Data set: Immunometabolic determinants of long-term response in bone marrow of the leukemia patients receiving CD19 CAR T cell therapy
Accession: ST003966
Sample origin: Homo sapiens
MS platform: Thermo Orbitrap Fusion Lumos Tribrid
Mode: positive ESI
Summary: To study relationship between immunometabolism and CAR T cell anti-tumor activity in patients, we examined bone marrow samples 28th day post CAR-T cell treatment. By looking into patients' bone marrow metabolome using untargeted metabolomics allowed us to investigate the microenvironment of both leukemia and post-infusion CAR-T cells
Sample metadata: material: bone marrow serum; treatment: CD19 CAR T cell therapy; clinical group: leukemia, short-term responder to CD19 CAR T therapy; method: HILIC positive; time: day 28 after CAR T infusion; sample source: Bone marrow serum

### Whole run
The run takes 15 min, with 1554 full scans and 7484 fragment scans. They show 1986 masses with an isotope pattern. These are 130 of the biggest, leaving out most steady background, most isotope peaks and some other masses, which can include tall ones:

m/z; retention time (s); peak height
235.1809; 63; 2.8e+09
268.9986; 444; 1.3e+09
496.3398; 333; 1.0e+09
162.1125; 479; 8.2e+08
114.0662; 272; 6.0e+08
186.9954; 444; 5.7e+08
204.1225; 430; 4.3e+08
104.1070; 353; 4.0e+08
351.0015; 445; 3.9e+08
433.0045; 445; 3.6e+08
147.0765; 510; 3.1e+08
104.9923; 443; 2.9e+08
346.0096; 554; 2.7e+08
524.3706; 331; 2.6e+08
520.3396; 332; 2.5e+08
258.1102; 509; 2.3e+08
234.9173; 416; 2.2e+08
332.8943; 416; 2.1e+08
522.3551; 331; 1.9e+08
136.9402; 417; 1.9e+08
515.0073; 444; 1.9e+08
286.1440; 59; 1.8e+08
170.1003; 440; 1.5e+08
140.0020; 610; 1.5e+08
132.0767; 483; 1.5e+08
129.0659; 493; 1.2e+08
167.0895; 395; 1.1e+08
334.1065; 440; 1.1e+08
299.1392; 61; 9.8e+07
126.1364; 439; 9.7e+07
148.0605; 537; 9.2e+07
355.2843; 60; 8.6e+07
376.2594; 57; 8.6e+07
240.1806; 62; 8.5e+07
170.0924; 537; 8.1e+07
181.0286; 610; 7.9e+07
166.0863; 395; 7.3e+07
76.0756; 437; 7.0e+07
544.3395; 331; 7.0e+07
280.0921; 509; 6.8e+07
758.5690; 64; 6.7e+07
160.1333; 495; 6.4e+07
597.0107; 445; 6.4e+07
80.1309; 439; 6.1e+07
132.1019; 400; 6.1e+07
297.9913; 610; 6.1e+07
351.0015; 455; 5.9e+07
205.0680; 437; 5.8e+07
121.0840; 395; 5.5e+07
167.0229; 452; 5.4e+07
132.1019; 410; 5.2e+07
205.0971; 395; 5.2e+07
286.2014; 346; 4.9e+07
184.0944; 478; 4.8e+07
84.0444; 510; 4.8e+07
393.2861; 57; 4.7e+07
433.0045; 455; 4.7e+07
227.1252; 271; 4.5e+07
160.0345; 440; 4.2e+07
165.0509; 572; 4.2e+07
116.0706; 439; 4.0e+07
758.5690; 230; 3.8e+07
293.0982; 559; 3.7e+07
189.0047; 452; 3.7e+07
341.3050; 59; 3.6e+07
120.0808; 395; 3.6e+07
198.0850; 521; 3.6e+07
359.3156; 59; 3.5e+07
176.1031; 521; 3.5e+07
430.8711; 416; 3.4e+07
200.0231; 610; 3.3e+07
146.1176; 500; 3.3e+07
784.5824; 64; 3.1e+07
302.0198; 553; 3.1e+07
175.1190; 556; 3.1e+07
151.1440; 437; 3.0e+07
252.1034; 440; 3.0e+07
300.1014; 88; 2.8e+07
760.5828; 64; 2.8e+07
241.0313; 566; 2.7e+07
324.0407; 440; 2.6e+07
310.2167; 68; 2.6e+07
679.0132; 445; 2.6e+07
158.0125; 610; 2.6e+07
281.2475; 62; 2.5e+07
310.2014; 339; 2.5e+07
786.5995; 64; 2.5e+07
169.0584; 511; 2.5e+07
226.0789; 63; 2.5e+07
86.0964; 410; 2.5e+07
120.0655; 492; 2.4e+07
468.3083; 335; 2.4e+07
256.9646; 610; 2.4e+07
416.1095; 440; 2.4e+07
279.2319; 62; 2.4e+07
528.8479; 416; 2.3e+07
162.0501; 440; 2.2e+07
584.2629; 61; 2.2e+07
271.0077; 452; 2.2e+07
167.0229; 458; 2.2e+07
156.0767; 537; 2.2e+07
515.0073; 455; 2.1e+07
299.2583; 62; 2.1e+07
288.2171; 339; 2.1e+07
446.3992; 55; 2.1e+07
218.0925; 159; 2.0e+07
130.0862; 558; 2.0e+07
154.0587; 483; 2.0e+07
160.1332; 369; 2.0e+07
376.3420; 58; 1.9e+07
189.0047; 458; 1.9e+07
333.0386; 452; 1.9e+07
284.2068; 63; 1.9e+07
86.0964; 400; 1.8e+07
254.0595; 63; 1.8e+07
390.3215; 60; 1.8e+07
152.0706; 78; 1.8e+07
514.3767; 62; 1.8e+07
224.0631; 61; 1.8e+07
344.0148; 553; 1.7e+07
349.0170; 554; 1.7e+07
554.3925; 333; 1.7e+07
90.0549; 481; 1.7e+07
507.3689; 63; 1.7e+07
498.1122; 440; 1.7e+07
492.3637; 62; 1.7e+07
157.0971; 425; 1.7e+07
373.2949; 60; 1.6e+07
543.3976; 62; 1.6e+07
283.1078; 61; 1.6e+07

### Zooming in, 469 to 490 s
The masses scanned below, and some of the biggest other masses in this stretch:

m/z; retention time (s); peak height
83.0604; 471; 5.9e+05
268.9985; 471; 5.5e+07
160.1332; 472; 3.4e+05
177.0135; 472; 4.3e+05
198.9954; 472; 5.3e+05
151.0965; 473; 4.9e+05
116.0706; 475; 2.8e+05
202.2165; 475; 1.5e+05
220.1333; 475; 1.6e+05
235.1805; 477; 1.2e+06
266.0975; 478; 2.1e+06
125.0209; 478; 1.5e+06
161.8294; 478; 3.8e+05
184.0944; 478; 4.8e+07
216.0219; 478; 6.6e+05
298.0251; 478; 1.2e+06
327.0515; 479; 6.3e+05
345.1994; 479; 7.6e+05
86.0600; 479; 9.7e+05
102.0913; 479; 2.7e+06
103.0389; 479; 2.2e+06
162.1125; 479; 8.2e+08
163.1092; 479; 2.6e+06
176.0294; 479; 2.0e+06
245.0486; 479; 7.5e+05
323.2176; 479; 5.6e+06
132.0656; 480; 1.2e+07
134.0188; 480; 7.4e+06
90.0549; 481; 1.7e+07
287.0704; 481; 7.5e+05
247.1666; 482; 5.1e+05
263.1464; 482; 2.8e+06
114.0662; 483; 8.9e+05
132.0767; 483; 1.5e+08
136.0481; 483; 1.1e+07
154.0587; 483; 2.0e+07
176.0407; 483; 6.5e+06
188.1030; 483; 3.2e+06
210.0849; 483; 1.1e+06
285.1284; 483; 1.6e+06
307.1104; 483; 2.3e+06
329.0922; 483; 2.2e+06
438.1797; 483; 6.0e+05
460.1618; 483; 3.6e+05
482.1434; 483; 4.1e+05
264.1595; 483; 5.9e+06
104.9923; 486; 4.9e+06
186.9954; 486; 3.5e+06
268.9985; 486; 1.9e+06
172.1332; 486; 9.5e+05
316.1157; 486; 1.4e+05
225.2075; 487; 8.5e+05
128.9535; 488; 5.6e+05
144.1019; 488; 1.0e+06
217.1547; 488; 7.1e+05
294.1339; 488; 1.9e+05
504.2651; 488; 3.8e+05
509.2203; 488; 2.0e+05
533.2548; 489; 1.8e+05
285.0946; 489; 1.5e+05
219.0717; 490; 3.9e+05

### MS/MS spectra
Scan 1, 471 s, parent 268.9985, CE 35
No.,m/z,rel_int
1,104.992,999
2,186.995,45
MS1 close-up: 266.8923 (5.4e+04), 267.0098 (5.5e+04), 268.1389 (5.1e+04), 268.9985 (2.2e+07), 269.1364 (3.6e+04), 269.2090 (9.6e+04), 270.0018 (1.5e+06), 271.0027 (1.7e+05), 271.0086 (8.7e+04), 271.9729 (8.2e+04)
Probably not a sample metabolite as such: salt cluster ion, C6H9O6Na4+.

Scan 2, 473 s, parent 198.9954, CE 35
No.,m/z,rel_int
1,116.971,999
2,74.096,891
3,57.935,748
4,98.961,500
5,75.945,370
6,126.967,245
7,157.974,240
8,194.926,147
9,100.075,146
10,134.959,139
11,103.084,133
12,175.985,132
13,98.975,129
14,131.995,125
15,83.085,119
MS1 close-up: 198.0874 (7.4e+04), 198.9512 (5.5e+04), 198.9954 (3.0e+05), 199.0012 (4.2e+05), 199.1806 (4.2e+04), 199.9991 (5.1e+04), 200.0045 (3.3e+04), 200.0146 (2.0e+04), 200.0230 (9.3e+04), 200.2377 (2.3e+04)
Likely inorganic or metal-containing ion. The spectrum may be mixed.

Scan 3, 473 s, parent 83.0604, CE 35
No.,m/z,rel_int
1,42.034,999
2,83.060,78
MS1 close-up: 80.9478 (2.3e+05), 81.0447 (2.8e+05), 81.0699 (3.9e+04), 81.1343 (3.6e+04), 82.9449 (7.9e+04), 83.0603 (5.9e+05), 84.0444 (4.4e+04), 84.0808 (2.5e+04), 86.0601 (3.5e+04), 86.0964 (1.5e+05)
The ion is C4H7N2+.
Assigned peaks: 42.034 C2H4N+ (loss of C2H3N) | 83.060 C4H7N2+ (precursor)

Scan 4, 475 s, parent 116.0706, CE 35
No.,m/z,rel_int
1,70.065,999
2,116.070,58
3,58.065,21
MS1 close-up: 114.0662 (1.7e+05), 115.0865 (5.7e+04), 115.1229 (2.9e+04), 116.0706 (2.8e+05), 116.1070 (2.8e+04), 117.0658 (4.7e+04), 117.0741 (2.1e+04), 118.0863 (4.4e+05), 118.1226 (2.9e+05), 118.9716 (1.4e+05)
C5H10NO2+; most likely C5H9NO2 as [M+H]+. No structure assigned. Class: Carboxylic acids and derivatives.
Chance of each structure for C5H9NO2 [M+H]+: 0.32 Proline, O=C(O)C1CCCN1 | 0.05 Allylglycine, C=CCC(N)C(=O)O | 0.03 3-amino-4,4-dimethyloxetan-2-one, CC1(C)OC(=O)C1N | 0.60 none of these
Assigned peaks: 70.065 C4H8N+ (loss of CH2O2) | 116.070 C5H10NO2+ (precursor)

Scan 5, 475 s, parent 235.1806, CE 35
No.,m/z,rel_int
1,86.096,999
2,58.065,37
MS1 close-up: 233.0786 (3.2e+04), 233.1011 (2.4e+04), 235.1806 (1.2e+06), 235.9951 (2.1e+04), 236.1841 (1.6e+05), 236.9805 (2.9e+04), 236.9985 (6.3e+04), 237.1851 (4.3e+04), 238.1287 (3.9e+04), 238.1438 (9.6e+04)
C14H23N2O+; most likely C14H22N2O as [M+H]+. No structure assigned.
Assigned peaks: 86.096 C5H12N+

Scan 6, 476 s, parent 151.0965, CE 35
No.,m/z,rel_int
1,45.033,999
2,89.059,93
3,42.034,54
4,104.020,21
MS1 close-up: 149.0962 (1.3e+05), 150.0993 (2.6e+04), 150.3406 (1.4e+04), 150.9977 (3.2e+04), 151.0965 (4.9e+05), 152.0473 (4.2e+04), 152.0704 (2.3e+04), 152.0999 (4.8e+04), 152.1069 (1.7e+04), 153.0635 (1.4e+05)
[M+H]+ of C6H14O4; best candidate, uncertain: Triethylene glycol, OCCOCCOCCO. The call may need more than this one scan.
Chance of each structure for C6H14O4 [M+H]+: 0.51 Triethylene glycol, OCCOCCOCCO | 0.49 none of these
Assigned peaks: 45.033 C2H5O+ | 89.059 C4H9O2+ (loss of C2H6O2)

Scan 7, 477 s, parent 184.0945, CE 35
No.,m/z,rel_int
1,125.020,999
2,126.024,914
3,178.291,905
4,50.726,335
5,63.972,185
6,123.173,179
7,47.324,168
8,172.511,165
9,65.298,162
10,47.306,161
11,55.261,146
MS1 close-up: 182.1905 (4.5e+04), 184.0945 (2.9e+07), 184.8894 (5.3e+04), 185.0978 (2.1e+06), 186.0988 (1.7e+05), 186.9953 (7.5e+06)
The ion is C7H15NNaO3+. A better scan would help confirm this. Much of the strong signal is not assigned to this ion.

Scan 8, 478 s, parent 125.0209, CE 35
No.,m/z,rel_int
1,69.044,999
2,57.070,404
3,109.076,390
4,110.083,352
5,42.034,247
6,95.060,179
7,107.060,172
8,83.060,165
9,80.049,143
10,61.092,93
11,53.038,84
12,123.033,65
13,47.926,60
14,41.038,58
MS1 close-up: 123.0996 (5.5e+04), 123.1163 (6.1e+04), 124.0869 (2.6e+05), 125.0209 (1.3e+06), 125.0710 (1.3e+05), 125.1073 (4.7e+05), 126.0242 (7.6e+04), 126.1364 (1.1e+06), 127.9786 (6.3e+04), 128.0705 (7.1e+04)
Appears at about the same time as scan 7, which has this ion among its fragments, so it may be a piece broken off in the ion source. Going by this scan only: The ion is C4H6NaO3+. Another ion of the same compound would help confirm this. Much of the strong signal is not assigned to this ion.

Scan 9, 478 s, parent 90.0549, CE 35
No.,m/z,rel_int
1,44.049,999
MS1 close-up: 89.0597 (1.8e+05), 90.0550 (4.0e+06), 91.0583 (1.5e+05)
The ion is C3H8NO2+. Possibly formed in the source.
Assigned peaks: 44.049 C2H6N+ (loss of CH2O2)

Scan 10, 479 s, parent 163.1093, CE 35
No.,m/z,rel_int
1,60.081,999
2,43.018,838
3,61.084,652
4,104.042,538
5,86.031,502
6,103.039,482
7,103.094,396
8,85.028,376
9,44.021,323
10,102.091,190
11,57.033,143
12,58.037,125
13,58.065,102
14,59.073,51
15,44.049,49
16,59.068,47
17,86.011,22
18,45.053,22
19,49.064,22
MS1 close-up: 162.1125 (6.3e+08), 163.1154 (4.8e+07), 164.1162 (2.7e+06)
Low-mass fragments fit 103.039 C4H7O3+, 102.091 C5H12NO+, 60.081 C3H10N+, 58.065 C3H8N+, 57.033 C3H5O+, 43.018 C2H3O+. No formula scored well. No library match. The spectrum may be mixed.

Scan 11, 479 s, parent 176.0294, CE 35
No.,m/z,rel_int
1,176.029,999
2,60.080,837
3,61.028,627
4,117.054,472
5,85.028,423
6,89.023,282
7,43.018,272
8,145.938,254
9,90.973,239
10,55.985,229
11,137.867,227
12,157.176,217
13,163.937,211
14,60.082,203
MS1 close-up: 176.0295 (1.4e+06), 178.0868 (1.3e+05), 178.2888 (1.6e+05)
No formula scored well. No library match.

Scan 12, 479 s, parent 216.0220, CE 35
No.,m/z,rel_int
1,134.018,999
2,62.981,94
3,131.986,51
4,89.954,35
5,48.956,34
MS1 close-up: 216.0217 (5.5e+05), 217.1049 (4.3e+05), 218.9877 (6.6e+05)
Tentative formulas, best first: C10H6N3OS+, score 0.09. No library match.

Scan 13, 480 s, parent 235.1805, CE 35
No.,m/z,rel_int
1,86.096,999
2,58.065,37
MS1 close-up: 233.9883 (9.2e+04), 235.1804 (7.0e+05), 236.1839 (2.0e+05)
C14H23N2O+; most likely C14H22N2O as [M+H]+. No structure assigned.
Assigned peaks: 86.096 C5H12N+

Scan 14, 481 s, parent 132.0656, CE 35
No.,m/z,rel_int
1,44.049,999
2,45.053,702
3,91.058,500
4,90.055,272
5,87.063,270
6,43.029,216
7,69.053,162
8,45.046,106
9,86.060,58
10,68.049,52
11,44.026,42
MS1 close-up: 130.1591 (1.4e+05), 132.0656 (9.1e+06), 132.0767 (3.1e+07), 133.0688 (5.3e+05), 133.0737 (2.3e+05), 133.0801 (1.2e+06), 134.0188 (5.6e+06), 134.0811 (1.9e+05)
[M+H]+ of C5H9NO3; best candidate, uncertain: N-acetylalanine, CC(=O)NC(C)C(=O)O. Much of the strong signal is not assigned to this ion. The spectrum may be mixed.

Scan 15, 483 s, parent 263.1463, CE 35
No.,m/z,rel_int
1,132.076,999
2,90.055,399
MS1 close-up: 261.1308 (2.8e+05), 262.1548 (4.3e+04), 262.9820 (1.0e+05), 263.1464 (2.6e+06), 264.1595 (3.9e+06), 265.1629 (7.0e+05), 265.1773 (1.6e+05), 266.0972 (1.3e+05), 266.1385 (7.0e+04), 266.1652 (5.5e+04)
Likely Creatine, CN(CC(=O)O)C(=N)N (C4H9N3O2, [2M+H]+). Class: Carboxylic acids and derivatives. Another ion of the same compound would help confirm this.
Assigned peaks: 90.055 C3H8NO2+ | 132.076 C4H10N3O2+

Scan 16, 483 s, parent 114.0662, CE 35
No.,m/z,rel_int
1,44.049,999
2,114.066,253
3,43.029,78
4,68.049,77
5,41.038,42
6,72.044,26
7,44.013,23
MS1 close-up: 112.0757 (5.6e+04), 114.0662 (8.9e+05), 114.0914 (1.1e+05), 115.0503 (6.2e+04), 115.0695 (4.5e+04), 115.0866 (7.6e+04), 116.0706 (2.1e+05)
Appears at about the same time as scan 15, and together they fit one molecule, C4H9N3O2, as [2M+H]+ there and [M+H-H2O]+ here. Going by this scan only: Tentatively Creatinine, CN1CC(=O)NC1=N or a related isomer (C4H7N3O, [M+H]+).
Chance of each structure for C4H7N3O [M+H]+: 0.35 Creatinine, CN1CC(=O)NC1=N | 0.65 none of these
Assigned peaks: 41.038 C3H5+ (loss of CH3N3O) | 44.049 C2H6N+ (loss of C2H2N2O) | 114.066 C4H8N3O+ (precursor)

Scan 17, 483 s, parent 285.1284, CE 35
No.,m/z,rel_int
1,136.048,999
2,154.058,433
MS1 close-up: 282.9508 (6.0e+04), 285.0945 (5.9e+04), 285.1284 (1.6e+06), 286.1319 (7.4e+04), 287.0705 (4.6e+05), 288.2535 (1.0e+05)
Appears at about the same time as scan 15, and together they fit one molecule, C4H9N3O2, as [2M+H]+ there and [2M+Na]+ here. [2M+Na]+ of C4H9N3O2; best candidate, uncertain: Creatine, CN(CC(=O)O)C(=N)N. Another ion of the same compound would help confirm this.
Assigned peaks: 136.048 C4H7N3NaO+ | 154.058 C4H9N3NaO2+

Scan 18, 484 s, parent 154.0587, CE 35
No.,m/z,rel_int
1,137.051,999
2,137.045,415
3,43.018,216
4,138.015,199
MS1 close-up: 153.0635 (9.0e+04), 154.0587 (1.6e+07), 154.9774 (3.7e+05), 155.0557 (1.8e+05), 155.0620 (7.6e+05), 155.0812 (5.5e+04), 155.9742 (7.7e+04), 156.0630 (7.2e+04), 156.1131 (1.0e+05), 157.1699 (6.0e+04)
Comes out with scan 15, and the two masses fit one molecule, C4H9N3O2, as [2M+H]+ there and [M+Na]+ here. That would make the ion C4H9N3NaO2+.

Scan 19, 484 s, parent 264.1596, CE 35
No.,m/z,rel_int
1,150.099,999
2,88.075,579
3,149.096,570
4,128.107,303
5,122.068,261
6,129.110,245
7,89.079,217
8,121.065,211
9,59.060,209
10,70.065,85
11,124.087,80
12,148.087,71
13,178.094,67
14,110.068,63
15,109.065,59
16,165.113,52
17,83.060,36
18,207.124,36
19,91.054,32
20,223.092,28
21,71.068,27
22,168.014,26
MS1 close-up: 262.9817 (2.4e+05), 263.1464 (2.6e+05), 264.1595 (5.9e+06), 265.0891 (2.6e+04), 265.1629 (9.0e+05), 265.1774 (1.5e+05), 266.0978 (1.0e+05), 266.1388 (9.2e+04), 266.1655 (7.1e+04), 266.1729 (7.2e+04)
C15H22NO3+; most likely C15H21NO3 as [M+H]+. No structure assigned. Much of the strong signal is not assigned to this ion.

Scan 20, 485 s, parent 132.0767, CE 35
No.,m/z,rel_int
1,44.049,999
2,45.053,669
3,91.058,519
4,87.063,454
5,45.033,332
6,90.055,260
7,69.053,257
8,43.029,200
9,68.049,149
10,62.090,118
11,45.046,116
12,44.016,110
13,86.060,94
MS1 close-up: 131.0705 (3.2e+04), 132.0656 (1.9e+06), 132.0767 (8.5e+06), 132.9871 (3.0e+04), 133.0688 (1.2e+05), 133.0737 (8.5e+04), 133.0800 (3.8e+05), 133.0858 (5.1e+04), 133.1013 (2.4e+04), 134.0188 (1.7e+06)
Comes out with scan 15, and the two masses fit one molecule, C4H9N3O2, as [2M+H]+ there and [M+H]+ here. Tentatively Creatine, CN(CC(=O)O)C(=N)N or a related isomer (C4H9N3O2, [M+H]+). Much of the strong signal is not assigned to this ion.

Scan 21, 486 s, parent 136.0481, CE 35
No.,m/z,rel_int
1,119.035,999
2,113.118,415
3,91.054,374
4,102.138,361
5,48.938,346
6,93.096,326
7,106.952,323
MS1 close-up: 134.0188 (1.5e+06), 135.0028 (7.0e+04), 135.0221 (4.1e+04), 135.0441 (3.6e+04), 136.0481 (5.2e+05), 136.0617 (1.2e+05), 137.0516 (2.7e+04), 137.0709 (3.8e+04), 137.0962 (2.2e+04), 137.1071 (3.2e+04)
Best ion formula, uncertain: C4H7N3NaO+. Another ion of the same compound would help confirm this. Much of the strong signal is not assigned to this ion.

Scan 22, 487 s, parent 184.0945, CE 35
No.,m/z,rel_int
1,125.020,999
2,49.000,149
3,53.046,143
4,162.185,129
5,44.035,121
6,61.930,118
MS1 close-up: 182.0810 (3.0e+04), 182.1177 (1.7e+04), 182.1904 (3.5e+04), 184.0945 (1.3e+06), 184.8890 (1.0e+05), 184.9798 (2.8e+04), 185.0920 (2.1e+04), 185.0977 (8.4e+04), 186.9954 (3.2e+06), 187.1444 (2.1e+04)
The ion is C7H15NNaO3+. A better scan would help confirm this.
Chance of each structure for C7H16NO3 [M+Na]+: 0.24 Carnitine, C[N+](C)(C)CC(O)CC(=O)O | 0.76 none of these
Assigned peaks: 125.020 C4H6NaO3+ (loss of C3H9N)

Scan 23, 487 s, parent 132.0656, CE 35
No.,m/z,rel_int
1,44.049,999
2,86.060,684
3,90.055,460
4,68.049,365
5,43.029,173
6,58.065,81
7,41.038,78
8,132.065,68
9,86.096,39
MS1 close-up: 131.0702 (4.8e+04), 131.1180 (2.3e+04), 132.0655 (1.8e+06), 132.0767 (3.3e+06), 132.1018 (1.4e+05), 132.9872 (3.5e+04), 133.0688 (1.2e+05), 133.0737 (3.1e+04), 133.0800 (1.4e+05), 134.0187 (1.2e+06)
[M+H]+ of C5H9NO3; best candidate, uncertain: N-acetylalanine, CC(=O)NC(C)C(=O)O. Class: Carboxylic acids and derivatives. The spectrum may be mixed.
Chance of each structure for C5H9NO3 [M+H]+: 0.61 N-acetylalanine, CC(=O)NC(C)C(=O)O | 0.39 none of these
Assigned peaks: 41.038 C3H5+ (loss of C2H5NO3) | 44.049 C2H6N+ (loss of C3H4O3) | 58.065 C3H8N+ (loss of C2H2O3) | 68.049 C4H6N+ (loss of CH2O2 + H2O) | 86.060 C4H8NO+ (loss of CH2O2) | 90.055 C3H8NO2+ (loss of C2H2O) | 132.065 C5H10NO3+ (precursor)

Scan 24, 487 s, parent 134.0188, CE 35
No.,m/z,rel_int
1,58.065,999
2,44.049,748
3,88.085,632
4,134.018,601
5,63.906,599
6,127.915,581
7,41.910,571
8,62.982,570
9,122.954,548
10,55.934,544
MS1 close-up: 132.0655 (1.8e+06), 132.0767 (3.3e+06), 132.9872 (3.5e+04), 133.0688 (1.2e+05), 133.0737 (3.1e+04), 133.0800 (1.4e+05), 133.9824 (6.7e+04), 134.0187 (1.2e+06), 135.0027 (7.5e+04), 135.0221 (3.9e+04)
Likely inorganic or metal-containing ion.

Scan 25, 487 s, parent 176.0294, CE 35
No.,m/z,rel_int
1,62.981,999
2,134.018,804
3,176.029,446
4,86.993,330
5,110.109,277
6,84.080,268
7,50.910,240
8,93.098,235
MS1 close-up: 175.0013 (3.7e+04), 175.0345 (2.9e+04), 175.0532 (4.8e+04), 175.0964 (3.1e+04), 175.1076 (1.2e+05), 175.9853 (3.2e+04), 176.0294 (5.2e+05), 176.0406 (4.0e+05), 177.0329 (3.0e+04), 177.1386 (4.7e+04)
Appears at about the same time as scan 14, and together they fit one molecule, C5H9NO3, as [M+H]+ there and [M+2Na-H]+ here. From this scan alone: Mass differences fit C2H2O to 134.018. No formula scored well. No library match.

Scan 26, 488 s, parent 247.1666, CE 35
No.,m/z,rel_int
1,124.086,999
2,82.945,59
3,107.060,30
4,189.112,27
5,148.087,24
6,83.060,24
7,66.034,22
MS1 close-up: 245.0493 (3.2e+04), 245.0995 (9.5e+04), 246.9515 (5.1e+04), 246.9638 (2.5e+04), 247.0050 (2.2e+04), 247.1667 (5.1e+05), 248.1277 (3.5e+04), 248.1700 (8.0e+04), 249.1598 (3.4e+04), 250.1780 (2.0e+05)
Best ion formula, uncertain: C12H19N6+.
Assigned peaks: 124.086 C6H10N3+

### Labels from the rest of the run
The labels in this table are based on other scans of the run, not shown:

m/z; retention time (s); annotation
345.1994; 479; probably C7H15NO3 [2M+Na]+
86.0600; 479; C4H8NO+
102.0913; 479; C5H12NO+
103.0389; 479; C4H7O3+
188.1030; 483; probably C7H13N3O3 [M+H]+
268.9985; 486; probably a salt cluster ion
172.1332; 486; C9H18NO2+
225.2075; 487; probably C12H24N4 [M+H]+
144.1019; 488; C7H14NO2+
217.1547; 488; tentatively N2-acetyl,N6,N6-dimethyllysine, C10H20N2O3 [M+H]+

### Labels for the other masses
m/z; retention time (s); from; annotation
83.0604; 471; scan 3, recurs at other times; C4H7N2+ (perhaps background, or a peak's tail)
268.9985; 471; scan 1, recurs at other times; probably a salt cluster ion (perhaps background, or a peak's tail)
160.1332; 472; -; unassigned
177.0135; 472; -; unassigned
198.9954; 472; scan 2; probably an inorganic or metal-containing ion
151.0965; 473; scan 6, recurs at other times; tentatively Triethylene glycol, C6H14O4 [M+H]+, usually a lab contaminant (perhaps background, or a peak's tail)
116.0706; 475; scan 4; probably C5H9NO2 [M+H]+
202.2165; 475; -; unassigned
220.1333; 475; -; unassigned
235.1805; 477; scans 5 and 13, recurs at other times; probably C14H22N2O [M+H]+ (perhaps background, or a peak's tail)
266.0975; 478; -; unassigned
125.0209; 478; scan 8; probably C4H6NaO3+ (the spectrum may be mixed)
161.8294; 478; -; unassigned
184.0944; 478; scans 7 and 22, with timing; probably [M+Na]+ of the molecule that gives 345.1994 (C7H15NO3)
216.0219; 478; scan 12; unassigned
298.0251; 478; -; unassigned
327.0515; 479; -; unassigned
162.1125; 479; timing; probably [M+H]+ of the molecule that gives 345.1994 (C7H15NO3)
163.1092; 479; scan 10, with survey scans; probably an isotope peak of 162.1125
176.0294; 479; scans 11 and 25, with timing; probably [M+2Na-H]+ of the molecule that gives 132.0656 (tentatively N-acetylalanine)
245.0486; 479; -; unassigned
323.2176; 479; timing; probably [2M+H]+ of the molecule that gives 345.1994 (C7H15NO3)
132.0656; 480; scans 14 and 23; tentatively N-acetylalanine, C5H9NO3 [M+H]+ (the spectrum may be mixed)
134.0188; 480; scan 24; probably an inorganic or metal-containing ion
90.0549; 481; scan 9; probably C3H8NO2+
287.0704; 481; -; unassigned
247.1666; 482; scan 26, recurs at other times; tentatively C12H19N6+ (perhaps background, or a peak's tail)
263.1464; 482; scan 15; likely Creatine, C4H9N3O2 [2M+H]+
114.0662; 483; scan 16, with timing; tentatively Creatinine or an isomer, C4H7N3O [M+H]+, though it may just be [M+H-H2O]+ of the molecule that gives 263.1464 (likely Creatine)
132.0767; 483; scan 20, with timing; probably [M+H]+ of the molecule that gives 263.1464 (likely Creatine)
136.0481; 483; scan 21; tentatively C4H7N3NaO+ (the spectrum may be mixed)
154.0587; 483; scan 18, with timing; probably [M+Na]+ of the molecule that gives 263.1464 (likely Creatine)
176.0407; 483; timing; probably [M+2Na-H]+ of the molecule that gives 263.1464 (likely Creatine)
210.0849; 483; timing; probably [M+Na]+ of the molecule that gives 188.1030 (C7H13N3O3)
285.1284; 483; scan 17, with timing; probably [2M+Na]+ of the molecule that gives 263.1464 (likely Creatine)
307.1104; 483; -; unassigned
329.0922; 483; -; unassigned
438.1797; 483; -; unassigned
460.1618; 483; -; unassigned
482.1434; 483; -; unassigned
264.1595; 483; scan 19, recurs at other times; probably C15H21NO3 [M+H]+ (the spectrum may be mixed) (perhaps background, or a peak's tail)
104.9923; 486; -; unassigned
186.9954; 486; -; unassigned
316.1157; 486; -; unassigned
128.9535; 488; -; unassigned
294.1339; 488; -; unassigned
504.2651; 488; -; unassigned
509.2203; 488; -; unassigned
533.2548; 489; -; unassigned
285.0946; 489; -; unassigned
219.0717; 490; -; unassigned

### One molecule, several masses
- At 479 s, 4 masses probably come from one molecule, C7H15NO3: 345.1994 [2M+Na]+, 162.1125 [M+H]+, 184.0944 [M+Na]+ and 323.2176 [2M+H]+.
- At 480 s, 2 masses probably come from one molecule, tentatively N-acetylalanine (C5H9NO3): 132.0656 [M+H]+ and 176.0294 [M+2Na-H]+.
- At 482 s, 5 masses probably come from one molecule, likely Creatine (C4H9N3O2): 263.1464 [2M+H]+, 132.0767 [M+H]+, 154.0587 [M+Na]+, 176.0407 [M+2Na-H]+ and 285.1284 [2M+Na]+.
- At 483 s, 2 masses probably come from one molecule, C7H13N3O3: 188.1030 [M+H]+ and 210.0849 [M+Na]+.